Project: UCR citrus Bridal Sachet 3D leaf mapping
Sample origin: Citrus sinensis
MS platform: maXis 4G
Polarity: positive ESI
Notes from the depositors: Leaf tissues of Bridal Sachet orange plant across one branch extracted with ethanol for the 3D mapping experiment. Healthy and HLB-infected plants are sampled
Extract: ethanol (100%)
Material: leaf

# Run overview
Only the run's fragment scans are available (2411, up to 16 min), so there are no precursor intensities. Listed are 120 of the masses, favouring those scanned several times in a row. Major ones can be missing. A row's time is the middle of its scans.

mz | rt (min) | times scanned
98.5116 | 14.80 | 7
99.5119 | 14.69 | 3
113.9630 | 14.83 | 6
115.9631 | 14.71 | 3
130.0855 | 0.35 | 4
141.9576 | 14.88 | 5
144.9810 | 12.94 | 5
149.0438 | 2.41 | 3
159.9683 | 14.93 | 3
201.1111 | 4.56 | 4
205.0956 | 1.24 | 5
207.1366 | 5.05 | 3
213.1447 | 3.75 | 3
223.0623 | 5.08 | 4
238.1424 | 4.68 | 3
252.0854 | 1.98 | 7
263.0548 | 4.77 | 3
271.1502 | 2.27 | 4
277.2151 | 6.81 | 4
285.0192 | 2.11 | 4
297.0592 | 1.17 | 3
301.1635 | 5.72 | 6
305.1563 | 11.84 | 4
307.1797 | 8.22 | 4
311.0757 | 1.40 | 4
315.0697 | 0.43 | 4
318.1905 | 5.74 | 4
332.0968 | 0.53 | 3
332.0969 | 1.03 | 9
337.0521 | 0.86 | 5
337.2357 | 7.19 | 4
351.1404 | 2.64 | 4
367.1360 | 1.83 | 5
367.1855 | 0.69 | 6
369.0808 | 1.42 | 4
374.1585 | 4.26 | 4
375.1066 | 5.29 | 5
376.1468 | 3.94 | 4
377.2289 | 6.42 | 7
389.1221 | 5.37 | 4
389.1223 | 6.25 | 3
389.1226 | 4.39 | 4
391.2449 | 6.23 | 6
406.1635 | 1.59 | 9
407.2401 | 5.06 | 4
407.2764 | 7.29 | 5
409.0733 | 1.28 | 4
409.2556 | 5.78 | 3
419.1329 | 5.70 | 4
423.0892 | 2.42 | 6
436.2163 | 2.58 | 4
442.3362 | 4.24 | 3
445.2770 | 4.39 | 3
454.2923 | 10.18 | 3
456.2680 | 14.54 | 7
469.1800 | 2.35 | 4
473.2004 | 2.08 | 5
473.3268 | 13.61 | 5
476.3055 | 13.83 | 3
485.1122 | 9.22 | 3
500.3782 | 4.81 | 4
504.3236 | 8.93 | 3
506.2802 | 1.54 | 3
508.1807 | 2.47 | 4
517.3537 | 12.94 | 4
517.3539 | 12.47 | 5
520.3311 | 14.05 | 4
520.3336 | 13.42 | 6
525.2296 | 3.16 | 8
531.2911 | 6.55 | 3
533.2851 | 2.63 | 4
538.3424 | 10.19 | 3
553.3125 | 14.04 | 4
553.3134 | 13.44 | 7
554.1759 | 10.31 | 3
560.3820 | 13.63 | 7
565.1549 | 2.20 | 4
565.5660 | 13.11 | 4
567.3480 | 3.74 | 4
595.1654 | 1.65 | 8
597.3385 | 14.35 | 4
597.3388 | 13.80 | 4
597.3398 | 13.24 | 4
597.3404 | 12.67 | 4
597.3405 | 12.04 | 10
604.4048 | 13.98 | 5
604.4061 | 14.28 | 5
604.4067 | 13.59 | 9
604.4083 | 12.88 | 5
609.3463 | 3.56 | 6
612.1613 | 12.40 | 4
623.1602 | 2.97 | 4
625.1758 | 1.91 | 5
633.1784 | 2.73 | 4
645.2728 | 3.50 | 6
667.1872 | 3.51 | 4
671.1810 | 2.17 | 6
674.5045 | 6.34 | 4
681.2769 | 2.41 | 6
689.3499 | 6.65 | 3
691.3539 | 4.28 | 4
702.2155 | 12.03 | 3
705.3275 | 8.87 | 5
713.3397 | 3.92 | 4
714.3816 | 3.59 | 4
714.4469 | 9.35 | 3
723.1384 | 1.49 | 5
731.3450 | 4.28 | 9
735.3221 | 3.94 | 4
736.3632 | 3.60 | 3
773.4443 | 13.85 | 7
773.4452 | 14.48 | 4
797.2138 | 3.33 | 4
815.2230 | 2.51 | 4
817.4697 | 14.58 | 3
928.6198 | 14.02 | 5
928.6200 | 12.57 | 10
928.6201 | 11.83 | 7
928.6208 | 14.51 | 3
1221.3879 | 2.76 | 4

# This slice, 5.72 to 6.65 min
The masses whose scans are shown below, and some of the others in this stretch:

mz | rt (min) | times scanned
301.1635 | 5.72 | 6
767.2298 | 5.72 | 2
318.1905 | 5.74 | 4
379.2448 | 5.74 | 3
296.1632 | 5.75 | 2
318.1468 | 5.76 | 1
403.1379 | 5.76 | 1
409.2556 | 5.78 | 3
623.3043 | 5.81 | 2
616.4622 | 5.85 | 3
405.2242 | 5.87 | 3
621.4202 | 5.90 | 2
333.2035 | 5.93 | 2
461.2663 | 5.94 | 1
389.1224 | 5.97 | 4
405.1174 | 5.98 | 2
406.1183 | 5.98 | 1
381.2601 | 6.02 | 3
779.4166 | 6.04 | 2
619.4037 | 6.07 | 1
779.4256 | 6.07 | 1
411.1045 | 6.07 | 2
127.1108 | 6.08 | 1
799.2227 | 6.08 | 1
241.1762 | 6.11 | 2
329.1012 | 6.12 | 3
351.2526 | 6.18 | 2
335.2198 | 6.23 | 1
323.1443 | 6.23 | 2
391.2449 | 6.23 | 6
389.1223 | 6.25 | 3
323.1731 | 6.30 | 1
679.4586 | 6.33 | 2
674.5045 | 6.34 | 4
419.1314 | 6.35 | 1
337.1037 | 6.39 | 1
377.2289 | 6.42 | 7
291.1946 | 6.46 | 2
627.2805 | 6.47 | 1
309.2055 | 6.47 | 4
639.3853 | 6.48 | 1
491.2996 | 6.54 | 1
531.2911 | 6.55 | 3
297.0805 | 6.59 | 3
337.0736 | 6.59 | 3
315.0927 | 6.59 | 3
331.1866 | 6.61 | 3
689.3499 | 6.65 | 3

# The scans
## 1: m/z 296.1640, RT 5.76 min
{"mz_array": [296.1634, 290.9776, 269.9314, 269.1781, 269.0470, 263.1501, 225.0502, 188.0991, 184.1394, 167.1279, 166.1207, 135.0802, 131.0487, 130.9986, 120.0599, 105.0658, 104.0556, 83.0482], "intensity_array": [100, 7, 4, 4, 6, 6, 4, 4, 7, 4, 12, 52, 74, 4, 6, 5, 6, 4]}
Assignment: Tentatively Herclavine, COc1ccc(CCN(C)C(=O)C=Cc2ccccc2)cc1 (C19H21NO2, [M+H]+). This scan alone may not settle the call.
Ranked candidates for C19H21NO2 [M+H]+: Herclavine, COc1ccc(CCN(C)C(=O)C=Cc2ccccc2)cc1: 0.50; CC(NC(=O)C=Cc1ccccc1)=C1C(=O)CC2C1C2(C)C: 0.05; other: 0.45
Peak assignments: 83.0482 C5H7O+; 131.0487 C9H7O+; 135.0802 C9H11O+; 166.1207 C10H16NO+; 296.1634 C19H22NO2+ (precursor)

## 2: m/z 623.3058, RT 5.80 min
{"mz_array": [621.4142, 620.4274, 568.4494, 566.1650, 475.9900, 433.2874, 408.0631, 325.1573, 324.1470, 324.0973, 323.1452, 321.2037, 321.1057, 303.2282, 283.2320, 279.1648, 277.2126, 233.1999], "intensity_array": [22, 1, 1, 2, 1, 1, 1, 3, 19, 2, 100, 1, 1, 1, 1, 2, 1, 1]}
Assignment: Best ion formula, uncertain: C30H48NaO12+.

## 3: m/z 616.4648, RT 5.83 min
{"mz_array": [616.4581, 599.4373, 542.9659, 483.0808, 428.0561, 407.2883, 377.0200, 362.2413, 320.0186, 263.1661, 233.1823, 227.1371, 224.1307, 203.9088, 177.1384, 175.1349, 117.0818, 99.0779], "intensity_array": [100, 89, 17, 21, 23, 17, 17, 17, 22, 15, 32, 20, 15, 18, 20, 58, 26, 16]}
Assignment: Best ion formula, uncertain: C30H66NO11+. This scan alone may not settle the call. Much of the strong signal is not assigned to this ion.

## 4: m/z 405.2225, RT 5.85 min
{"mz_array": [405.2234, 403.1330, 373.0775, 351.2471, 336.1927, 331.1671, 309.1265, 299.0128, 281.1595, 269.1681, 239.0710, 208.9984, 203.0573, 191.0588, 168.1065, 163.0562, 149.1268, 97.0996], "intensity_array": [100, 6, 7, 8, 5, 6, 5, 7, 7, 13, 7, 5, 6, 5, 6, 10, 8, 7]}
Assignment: Small ions: 149.1268 C6H17N2O2+, 97.0996 C7H13+.

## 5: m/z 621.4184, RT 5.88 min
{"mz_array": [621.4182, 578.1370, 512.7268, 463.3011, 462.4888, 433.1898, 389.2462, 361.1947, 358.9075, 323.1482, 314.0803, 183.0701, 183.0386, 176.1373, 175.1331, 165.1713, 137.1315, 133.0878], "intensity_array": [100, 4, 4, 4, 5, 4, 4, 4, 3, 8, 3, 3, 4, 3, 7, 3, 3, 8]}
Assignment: Best ion formula, uncertain: C30H62NaO11+. This ion alone may not settle the call.

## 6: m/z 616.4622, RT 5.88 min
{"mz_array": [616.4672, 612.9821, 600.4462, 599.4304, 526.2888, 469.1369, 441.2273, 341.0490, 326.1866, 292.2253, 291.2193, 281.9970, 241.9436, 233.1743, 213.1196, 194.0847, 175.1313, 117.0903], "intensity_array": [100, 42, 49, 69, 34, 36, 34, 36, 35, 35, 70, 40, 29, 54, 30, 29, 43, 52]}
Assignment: Best ion formula, uncertain: C30H66NO11+. This scan alone may not settle the call. Much of the strong signal is not assigned to this ion.

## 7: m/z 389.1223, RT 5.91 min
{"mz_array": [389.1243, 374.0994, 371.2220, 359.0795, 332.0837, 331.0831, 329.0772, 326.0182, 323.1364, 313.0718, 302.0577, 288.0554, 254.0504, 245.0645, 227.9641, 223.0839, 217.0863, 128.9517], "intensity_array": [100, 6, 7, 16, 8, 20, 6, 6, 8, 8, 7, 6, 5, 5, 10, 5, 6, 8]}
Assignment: Best ion formula, uncertain: C20H21O8+.

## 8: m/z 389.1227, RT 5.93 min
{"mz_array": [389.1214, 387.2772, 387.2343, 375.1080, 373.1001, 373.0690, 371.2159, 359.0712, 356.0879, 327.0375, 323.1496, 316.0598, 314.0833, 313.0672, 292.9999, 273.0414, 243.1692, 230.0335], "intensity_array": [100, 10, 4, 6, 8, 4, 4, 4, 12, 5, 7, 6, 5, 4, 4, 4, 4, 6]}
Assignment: Best ion formula, uncertain: C20H21O8+. This scan alone may not settle the call.

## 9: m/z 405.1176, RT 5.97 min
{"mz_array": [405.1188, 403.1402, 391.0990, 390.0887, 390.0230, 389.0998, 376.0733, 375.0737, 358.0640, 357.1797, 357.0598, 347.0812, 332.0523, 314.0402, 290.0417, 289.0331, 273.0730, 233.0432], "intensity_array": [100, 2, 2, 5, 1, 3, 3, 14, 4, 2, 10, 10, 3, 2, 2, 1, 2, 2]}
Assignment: Likely formula C20H20O9 ([M+H]+, ion C20H21O9+).

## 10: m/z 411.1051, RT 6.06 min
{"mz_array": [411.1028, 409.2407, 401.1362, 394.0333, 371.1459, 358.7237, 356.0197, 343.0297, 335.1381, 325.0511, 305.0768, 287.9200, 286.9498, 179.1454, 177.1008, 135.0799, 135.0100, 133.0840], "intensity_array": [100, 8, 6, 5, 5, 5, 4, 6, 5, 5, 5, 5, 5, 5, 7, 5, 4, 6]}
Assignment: Best ion formula, uncertain: C20H20NaO8+. This scan alone may not settle the call.

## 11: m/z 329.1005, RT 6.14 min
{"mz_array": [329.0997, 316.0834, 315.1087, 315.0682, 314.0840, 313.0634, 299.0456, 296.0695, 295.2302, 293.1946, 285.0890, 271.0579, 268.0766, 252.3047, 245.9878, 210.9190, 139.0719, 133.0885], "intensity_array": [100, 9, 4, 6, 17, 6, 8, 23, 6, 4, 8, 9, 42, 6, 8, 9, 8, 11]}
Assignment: Best ion formula, uncertain: C18H17O6+.

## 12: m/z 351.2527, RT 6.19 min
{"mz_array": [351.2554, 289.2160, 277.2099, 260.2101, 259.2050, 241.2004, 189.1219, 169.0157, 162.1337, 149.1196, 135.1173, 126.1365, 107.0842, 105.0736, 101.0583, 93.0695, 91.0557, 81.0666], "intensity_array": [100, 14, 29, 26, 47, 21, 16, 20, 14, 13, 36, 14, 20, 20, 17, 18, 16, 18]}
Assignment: The ion is C21H35O4+.

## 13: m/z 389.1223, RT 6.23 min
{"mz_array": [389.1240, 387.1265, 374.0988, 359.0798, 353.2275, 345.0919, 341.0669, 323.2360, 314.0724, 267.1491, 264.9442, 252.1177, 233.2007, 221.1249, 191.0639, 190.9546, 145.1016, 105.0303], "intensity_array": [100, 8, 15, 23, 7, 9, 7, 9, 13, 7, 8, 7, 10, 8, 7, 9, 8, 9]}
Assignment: Best ion formula, uncertain: C20H21O8+. This scan alone may not settle the call.

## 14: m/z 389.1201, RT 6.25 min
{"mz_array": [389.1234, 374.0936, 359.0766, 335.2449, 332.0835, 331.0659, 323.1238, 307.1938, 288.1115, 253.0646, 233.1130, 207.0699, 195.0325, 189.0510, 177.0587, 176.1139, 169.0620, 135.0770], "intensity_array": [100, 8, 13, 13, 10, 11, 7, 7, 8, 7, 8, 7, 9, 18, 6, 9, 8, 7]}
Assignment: Best ion formula, uncertain: C20H21O8+. This scan alone may not settle the call.

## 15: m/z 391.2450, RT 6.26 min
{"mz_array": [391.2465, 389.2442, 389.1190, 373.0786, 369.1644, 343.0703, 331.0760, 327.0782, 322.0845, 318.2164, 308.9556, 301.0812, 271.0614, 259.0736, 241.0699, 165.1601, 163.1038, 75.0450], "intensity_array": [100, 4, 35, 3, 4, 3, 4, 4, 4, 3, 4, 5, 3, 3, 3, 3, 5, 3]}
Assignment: Small ions: 75.0450 C3H7O2+.

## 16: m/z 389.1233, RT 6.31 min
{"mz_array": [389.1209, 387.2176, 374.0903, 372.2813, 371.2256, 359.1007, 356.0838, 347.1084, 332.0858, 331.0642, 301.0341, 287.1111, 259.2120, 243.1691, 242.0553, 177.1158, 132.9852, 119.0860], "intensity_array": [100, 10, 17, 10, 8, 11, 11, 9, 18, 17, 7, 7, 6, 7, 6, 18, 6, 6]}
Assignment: Best ion formula, uncertain: C20H21O8+. This scan alone may not settle the call.

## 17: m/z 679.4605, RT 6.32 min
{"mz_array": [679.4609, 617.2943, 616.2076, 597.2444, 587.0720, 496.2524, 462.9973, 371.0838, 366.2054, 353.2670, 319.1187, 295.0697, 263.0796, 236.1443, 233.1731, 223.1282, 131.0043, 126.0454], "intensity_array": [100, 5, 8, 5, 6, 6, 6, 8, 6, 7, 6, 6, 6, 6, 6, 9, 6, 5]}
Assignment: Best ion formula, uncertain: C33H68NaO12+. This ion alone may not settle the call.

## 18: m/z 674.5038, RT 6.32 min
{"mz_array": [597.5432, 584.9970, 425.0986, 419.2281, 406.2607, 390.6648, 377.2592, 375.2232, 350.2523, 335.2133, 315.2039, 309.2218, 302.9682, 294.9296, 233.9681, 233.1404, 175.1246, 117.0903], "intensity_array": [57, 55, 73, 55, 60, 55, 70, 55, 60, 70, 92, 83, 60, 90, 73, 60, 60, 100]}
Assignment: The ion is C33H72NO12+. This ion alone may not settle the call. Much of the strong signal is not assigned to this ion.

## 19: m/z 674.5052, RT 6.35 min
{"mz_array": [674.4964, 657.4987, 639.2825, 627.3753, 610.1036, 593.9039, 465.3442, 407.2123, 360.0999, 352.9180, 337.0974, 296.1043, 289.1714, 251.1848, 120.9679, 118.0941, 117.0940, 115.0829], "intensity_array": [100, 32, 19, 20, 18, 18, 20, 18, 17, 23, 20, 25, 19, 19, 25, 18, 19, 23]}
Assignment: The ion is C33H72NO12+. This ion alone may not settle the call. Much of the strong signal is not assigned to this ion.

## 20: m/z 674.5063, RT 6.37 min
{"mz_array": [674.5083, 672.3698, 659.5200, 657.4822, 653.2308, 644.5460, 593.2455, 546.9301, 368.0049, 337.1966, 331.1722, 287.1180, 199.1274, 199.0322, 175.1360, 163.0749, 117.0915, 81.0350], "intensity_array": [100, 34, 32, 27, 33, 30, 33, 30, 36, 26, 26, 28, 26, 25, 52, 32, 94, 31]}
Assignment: The ion is C33H72NO12+. This ion alone may not settle the call.

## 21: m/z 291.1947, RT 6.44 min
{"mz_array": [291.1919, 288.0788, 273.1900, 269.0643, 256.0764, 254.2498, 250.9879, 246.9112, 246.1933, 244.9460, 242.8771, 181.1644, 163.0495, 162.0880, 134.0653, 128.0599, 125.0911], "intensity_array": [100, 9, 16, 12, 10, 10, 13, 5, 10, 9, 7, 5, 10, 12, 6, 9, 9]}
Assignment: The ion is C18H27O3+. This scan alone may not settle the call.

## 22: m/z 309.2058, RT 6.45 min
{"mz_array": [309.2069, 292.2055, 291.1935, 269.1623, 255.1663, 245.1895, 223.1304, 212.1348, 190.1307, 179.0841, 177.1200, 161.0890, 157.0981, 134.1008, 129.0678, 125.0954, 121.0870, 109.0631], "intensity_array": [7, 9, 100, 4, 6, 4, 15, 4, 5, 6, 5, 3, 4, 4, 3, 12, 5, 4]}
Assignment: Best ion formula, uncertain: C18H29O4+.
Peak assignments: 121.0870 C5H13O3+; 125.0954 C8H13O+; 223.1304 C13H19O3+; 291.1935 C18H27O3+; 309.2069 C18H29O4+ (precursor)

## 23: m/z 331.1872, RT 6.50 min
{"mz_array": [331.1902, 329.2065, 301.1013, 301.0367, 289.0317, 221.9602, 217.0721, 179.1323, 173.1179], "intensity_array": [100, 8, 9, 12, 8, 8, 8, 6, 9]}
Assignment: Best ion formula, uncertain: C18H28NaO4+. This ion alone may not settle the call.

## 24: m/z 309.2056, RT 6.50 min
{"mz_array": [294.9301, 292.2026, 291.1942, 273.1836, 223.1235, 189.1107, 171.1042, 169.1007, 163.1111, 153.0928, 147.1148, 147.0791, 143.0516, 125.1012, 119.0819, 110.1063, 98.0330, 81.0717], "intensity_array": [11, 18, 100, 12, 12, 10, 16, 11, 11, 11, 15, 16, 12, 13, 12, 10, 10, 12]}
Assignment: Best ion formula, uncertain: C18H29O4+.
Peak assignments: 147.0791 C10H11O+; 147.1148 C11H15+; 163.1111 C11H15O+; 169.1007 C13H13+; 189.1107 C9H17O4+; 273.1836 C18H25O2+; 291.1942 C18H27O3+

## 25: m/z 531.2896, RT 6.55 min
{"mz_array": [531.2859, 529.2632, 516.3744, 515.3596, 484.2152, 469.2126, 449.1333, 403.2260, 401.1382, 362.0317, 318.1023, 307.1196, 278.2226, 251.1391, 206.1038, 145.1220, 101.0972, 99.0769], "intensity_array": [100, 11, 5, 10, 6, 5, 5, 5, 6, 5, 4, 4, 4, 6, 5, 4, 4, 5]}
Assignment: Small ions: 101.0972 C6H13O+.

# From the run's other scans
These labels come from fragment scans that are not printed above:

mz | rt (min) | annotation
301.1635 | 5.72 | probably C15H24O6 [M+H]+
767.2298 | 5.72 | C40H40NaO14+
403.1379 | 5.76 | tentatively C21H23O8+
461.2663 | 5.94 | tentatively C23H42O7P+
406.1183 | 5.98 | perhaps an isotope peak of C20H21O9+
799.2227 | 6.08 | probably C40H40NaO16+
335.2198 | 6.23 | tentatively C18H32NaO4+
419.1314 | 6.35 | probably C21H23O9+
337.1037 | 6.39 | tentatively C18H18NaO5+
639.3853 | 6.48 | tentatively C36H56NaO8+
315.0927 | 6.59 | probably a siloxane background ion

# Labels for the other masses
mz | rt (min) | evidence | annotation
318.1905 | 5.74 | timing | probably [M+NH4]+ of the molecule that gives 301.1635 (C15H24O6)
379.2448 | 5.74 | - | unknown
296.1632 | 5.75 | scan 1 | tentatively Herclavine, C19H21NO2 [M+H]+
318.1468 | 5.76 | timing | probably [M+Na]+ of the molecule that gives 296.1632 (tentatively Herclavine)
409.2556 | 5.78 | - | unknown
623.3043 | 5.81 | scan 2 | tentatively C30H48NaO12+
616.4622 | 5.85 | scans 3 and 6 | tentatively C30H66NO11+ (the spectrum may be mixed)
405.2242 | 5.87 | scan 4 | unknown
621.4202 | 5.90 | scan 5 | tentatively C30H62NaO11+
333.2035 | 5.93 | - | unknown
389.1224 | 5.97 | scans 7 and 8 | tentatively C20H21O8+
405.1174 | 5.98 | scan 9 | probably C20H20O9 [M+H]+
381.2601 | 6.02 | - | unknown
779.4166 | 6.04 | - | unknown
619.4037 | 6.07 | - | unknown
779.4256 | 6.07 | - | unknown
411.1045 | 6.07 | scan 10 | tentatively C20H20NaO8+
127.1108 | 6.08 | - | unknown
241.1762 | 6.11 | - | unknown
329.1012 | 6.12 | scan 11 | tentatively C18H17O6+
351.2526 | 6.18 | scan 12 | probably C21H35O4+
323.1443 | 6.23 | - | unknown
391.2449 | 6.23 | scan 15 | unknown
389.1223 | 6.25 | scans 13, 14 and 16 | tentatively C20H21O8+
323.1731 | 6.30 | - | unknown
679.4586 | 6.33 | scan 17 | tentatively C33H68NaO12+
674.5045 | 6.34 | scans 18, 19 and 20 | probably C33H72NO12+ (the spectrum may be mixed)
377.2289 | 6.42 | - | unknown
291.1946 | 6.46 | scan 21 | probably C18H27O3+
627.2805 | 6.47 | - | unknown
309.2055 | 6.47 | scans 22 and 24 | tentatively C18H29O4+
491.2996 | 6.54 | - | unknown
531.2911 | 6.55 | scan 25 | unknown
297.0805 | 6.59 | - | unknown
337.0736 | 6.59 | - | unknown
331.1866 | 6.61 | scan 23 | tentatively C18H28NaO4+
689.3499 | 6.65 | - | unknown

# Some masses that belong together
- At 5.72 min, 2 masses probably come from one molecule, C15H24O6: 301.1635 [M+H]+ and 318.1905 [M+NH4]+.
- At 5.75 min, 2 masses probably come from one molecule, tentatively Herclavine (C19H21NO2): 296.1632 [M+H]+ and 318.1468 [M+Na]+.